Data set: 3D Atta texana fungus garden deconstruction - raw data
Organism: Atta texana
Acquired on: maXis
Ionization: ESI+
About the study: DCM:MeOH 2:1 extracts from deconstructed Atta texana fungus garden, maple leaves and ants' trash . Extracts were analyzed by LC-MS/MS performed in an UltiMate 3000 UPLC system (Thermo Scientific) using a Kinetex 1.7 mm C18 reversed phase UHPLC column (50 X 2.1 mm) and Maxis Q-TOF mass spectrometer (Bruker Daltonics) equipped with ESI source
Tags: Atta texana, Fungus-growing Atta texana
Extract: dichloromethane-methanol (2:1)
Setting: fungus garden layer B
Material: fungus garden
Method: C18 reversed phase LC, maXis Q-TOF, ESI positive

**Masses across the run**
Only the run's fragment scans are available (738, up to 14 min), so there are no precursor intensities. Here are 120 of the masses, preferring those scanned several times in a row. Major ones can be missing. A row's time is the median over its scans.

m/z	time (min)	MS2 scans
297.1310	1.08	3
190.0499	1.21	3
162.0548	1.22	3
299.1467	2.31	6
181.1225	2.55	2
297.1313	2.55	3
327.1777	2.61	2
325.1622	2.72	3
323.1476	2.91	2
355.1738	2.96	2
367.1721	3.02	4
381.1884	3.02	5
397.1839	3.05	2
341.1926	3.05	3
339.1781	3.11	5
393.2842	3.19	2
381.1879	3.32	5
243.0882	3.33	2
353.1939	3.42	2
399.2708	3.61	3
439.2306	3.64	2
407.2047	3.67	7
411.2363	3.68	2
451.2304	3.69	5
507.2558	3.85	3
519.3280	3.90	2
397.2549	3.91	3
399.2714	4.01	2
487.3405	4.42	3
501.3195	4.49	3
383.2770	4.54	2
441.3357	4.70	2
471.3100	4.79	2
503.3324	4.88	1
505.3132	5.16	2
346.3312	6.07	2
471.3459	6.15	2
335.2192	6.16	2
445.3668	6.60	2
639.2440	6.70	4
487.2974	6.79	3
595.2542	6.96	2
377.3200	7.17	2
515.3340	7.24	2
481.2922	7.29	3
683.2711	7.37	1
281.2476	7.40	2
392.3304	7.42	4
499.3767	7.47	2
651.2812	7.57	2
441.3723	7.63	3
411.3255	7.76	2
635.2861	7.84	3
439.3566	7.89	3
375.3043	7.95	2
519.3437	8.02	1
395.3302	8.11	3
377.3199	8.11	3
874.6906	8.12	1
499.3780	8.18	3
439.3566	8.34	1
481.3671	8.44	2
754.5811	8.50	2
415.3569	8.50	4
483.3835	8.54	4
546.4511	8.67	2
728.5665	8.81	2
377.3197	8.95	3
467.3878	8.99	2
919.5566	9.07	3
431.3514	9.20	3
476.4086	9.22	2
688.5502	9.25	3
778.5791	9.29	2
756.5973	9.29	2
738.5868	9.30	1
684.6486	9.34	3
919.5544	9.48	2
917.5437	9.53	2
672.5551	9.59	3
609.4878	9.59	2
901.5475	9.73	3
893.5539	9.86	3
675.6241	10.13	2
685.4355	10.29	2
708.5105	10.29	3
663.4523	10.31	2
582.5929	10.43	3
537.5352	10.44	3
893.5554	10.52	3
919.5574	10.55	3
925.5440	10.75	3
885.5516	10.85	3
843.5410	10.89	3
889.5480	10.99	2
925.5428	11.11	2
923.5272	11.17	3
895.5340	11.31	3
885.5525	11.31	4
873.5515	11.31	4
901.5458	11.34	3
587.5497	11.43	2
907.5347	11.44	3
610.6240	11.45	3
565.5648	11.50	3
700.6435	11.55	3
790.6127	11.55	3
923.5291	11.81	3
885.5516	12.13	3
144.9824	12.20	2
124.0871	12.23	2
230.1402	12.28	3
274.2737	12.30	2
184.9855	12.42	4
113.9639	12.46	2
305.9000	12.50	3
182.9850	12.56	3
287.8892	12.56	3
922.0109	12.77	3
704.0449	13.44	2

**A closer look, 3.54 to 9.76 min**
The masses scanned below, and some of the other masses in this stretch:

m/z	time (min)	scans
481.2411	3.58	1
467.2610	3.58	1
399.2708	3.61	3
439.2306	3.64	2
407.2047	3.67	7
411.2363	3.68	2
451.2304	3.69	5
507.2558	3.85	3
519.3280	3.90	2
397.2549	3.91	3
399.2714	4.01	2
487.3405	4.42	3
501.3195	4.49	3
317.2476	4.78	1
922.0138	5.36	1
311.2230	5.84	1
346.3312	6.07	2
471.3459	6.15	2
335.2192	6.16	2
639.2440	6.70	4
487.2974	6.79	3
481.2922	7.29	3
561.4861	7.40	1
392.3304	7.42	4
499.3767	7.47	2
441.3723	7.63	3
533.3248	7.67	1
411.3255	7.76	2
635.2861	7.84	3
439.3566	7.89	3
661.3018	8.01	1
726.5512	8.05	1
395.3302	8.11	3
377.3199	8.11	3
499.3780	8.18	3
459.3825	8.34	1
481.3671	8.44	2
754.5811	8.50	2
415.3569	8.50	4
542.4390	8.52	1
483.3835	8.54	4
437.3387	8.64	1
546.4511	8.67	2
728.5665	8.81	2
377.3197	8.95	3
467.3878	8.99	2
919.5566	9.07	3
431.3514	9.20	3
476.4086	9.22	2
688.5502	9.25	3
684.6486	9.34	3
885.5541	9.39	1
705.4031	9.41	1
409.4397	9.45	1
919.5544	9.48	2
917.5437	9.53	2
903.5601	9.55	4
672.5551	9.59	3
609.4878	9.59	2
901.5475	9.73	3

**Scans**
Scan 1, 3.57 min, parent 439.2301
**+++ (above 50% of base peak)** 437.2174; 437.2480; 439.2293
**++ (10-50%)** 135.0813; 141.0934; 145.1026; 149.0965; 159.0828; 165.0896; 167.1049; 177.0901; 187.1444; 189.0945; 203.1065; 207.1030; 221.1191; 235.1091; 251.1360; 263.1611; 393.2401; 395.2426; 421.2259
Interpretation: Tentative composition C21H36NaO8+. A better scan would help confirm this.

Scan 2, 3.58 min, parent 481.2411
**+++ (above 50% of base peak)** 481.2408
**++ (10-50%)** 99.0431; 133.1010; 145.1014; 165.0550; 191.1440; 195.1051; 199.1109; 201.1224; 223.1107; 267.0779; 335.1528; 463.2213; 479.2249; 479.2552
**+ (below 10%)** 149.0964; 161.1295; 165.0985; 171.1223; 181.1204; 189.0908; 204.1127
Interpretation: Fragments with one fitting formula: 149.0964 C10H13O+, 145.1014 C11H13+, 133.1010 C10H13+. No confident formula. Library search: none.

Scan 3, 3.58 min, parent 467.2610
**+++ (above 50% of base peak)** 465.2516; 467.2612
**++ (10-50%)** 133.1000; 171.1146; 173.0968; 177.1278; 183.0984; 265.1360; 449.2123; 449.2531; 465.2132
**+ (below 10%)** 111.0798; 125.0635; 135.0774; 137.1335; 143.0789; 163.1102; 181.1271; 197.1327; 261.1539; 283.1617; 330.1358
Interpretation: Fragments: 183.0984 C8H16NaO3+, 177.1278 C12H17O+, 173.0968 C12H13O+. Tentative composition C23H40NaO8+.

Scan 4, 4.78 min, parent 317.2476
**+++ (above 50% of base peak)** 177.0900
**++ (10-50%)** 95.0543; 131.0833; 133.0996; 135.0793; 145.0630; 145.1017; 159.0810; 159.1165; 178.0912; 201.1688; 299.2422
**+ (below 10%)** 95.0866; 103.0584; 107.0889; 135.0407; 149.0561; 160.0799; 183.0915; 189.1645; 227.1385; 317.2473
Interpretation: Peaks explained: 177.0900 C11H13O2+, 159.1165 C12H15+, 159.0810 C11H11O+, 145.1017 C11H13+. Composition C21H33O2+; not identified further. Confidence 0.99.
Candidates for C21H32O2 [M+H]+, with the chance of each:
- 5beta-pregnan-3,20-dione, CC(=O)C1CCC2C3CCC4CC(=O)CCC4(C)C3CCC12C (0.10)
- Norboletone, CCC1(O)CCC2C3CCC4=CC(=O)CCC4C3CCC21CC (0.09)
- CC1CC2=CC(=O)CCC2C2CCC3(C)C(CO)C(C)CC3C12 (0.06)
- other (0.75)

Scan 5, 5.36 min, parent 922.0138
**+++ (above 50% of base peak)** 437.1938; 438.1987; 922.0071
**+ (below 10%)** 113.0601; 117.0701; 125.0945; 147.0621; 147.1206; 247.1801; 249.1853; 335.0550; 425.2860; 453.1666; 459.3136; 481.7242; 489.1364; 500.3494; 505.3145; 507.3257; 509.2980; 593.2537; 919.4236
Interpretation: Fragments with one fitting formula: 117.0701 C9H9+, 113.0601 C6H9O2+. No confident formula. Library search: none.

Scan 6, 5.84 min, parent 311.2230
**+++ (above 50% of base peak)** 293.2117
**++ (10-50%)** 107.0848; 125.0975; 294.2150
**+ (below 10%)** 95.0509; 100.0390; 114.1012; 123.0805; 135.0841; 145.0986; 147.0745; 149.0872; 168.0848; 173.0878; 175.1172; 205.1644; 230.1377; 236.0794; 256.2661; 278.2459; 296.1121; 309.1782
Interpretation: Losses from the precursor: H2O to 293.2117. C18H31O4+; most likely C18H30O4 as [M+H]+. No structure assigned. A better scan would help confirm this. Confidence 0.77.

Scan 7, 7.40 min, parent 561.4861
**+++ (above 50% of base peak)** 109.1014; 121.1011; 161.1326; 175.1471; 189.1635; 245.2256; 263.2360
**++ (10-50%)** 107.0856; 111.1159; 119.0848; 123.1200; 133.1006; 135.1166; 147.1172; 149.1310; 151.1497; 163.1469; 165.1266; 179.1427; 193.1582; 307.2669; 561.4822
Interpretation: Fragment formulas: 263.2360 C18H31O+, 245.2256 C18H29+, 189.1635 C14H21+, 161.1326 C12H17+, 121.1011 C9H13+, 109.1014 C8H13+. Composition C36H65O4+; not identified further. Confidence 1.00. Likely class: Fatty Acyls.

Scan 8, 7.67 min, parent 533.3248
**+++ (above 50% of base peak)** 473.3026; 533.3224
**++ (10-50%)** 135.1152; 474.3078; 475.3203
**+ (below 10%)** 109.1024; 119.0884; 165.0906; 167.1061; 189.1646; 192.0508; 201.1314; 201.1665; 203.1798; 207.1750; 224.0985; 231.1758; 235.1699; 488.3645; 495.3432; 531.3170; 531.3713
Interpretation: Losses from the precursor: C2H4O2 to 473.3026. Tentative composition C32H46NaO5+. A better scan would help confirm this. Confidence 0.78.

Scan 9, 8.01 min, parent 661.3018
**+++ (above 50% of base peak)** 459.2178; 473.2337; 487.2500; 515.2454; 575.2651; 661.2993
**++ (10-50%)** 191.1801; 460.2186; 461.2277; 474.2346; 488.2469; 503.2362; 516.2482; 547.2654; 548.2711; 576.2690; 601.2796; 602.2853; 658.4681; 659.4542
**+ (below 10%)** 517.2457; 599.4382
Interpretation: Losses from the precursor: C2H4O2 to 601.2796, C6H10O4 to 515.2454. No confident formula. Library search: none.

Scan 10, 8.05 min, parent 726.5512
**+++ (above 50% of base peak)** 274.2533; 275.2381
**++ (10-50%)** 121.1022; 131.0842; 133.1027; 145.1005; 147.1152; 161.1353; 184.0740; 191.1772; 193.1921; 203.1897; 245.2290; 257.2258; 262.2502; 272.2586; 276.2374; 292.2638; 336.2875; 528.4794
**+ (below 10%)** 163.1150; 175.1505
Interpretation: Fragments with one fitting formula: 145.1005 C11H13+. No confident formula. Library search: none.

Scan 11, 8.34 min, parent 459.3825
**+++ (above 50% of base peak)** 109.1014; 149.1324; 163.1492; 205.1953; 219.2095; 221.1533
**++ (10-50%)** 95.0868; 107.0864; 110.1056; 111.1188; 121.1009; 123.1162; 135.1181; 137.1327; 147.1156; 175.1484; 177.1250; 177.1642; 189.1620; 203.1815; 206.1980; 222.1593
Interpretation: Fragment formulas: 205.1953 C15H25+, 149.1324 C11H17+, 109.1014 C8H13+. C30H51O3+; most likely C30H50O3 as [M+H]+. No structure assigned. Confidence 0.91.

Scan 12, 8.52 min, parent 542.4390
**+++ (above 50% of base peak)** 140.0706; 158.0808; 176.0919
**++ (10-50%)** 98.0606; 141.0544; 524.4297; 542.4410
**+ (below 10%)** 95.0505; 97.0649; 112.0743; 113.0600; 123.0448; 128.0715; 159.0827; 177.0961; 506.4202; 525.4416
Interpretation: Peaks explained: 524.4297 C31H58NO5+, 176.0919 C7H14NO4+, 158.0808 C7H12NO3+, 140.0706 C7H10NO2+. C31H60NO6+ fits the precursor's mass; [M+H]+ of C31H59NO6. Structure not assigned.

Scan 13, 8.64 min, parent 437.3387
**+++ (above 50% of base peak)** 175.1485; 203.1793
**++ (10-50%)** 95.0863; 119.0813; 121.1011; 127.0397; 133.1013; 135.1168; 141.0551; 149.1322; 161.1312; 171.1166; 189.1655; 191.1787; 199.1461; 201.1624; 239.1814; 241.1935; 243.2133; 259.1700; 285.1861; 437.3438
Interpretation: Tentative composition C30H45O2+. A better scan would help confirm this.

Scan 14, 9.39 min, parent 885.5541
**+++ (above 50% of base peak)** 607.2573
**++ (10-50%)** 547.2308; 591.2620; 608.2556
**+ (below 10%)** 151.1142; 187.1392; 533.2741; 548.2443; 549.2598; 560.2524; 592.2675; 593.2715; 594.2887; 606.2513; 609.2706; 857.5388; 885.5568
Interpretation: Fragment formulas: 609.2706 C35H37N4O6+, 607.2573 C35H35N4O6+, 591.2620 C35H35N4O5+, 547.2308 C33H31N4O4+. C55H73N4O6+; most likely C55H72N4O6 as [M+H]+. No structure assigned. Confidence 0.82. Likely class: Tetrapyrroles and derivatives.

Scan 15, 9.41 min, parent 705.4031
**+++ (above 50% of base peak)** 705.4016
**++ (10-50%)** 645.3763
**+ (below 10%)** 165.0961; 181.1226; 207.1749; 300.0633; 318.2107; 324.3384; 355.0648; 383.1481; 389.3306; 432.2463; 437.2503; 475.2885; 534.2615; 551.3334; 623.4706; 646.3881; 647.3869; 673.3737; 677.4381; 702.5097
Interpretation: No confident formula. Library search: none.

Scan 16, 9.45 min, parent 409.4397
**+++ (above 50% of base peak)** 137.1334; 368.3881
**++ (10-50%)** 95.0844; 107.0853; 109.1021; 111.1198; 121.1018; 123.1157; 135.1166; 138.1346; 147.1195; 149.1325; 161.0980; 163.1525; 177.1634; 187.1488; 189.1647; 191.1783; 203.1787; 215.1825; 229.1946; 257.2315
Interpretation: Fragments with one fitting formula: 149.1325 C11H17+, 135.1166 C10H15+, 121.1018 C9H13+, 107.0853 C8H11+. No confident formula. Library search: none.

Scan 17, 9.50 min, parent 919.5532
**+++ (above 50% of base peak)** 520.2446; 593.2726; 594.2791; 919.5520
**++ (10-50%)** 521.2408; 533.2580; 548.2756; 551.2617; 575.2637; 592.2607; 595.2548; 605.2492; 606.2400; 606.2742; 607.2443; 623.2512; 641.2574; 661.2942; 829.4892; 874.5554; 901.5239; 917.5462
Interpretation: C55H75N4O8+; most likely C55H74N4O8 as [M+H]+. No structure assigned. A better scan would help confirm this. Confidence 0.72.

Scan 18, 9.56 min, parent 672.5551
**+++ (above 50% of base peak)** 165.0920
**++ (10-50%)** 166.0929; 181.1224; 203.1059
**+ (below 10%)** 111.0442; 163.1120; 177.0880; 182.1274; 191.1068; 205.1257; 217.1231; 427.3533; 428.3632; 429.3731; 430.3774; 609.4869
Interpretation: Tentative composition C42H74NO5+. A better scan would help confirm this.

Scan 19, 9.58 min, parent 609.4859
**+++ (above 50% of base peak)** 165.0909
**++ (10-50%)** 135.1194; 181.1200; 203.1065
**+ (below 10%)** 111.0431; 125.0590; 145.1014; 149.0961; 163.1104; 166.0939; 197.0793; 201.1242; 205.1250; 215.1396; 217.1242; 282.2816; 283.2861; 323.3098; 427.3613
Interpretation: Tentative composition C40H65O4+. A better scan would help confirm this. Confidence 0.81.

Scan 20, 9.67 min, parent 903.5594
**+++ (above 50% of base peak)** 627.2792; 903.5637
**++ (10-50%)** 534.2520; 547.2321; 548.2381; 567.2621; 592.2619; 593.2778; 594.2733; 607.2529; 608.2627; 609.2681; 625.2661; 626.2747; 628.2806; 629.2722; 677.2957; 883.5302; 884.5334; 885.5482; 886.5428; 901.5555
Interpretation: Losses from the precursor: H2O to 885.5482. Tentative composition C55H75N4O7+. Confidence 0.79. Likely class: Tetrapyrroles and derivatives. A better scan would help confirm this.

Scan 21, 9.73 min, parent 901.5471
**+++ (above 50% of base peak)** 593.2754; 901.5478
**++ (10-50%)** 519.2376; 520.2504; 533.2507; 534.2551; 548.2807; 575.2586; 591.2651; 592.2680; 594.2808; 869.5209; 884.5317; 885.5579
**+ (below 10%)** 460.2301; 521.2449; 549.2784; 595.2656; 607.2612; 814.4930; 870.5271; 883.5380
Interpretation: Losses from the precursor: H2O to 883.5380, CH4O to 869.5209. Tentative composition C55H73N4O7+. A better scan would help confirm this. Confidence 0.82.

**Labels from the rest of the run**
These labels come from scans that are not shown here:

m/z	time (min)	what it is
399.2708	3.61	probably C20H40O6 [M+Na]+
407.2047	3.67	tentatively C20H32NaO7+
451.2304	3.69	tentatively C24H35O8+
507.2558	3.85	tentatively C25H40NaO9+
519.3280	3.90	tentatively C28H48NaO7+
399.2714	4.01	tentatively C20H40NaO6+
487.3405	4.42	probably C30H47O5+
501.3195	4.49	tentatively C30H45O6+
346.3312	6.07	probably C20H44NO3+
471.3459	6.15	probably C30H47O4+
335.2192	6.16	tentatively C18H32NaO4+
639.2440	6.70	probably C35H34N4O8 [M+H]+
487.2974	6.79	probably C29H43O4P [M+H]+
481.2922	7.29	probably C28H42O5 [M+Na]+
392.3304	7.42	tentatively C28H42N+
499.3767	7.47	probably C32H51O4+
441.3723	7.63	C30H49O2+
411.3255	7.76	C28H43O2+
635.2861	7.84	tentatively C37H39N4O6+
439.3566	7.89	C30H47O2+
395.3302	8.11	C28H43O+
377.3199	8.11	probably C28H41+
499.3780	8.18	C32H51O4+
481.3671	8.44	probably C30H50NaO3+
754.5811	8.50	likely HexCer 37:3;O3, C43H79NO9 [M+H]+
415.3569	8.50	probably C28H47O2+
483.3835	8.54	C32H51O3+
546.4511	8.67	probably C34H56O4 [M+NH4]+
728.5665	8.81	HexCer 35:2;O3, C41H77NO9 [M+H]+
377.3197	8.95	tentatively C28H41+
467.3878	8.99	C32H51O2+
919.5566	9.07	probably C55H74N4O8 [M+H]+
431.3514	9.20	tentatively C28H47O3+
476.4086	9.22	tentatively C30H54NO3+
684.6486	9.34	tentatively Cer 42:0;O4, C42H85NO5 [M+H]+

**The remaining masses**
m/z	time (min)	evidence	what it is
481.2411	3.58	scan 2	unassigned
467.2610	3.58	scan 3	tentatively C23H40NaO8+
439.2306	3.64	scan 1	tentatively C21H36NaO8+
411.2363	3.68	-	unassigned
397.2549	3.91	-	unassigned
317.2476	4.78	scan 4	C21H33O2+
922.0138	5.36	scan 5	unassigned
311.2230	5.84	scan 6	probably C18H30O4 [M+H]+
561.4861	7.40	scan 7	C36H65O4+
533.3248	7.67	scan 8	tentatively C32H46NaO5+
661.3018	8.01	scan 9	unassigned
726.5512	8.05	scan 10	unassigned
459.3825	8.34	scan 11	probably C30H50O3 [M+H]+
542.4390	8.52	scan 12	probably C31H59NO6 [M+H]+
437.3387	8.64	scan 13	tentatively C30H45O2+
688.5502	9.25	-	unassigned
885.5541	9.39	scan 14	probably C55H72N4O6 [M+H]+
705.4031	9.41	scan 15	unassigned
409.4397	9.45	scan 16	unassigned
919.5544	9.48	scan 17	probably C55H74N4O8 [M+H]+
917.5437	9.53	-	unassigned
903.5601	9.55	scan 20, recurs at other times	tentatively C55H75N4O7+ (perhaps background, or a peak's tail)
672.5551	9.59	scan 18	tentatively C42H74NO5+
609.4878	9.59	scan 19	tentatively C40H65O4+
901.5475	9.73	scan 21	tentatively C55H73N4O7+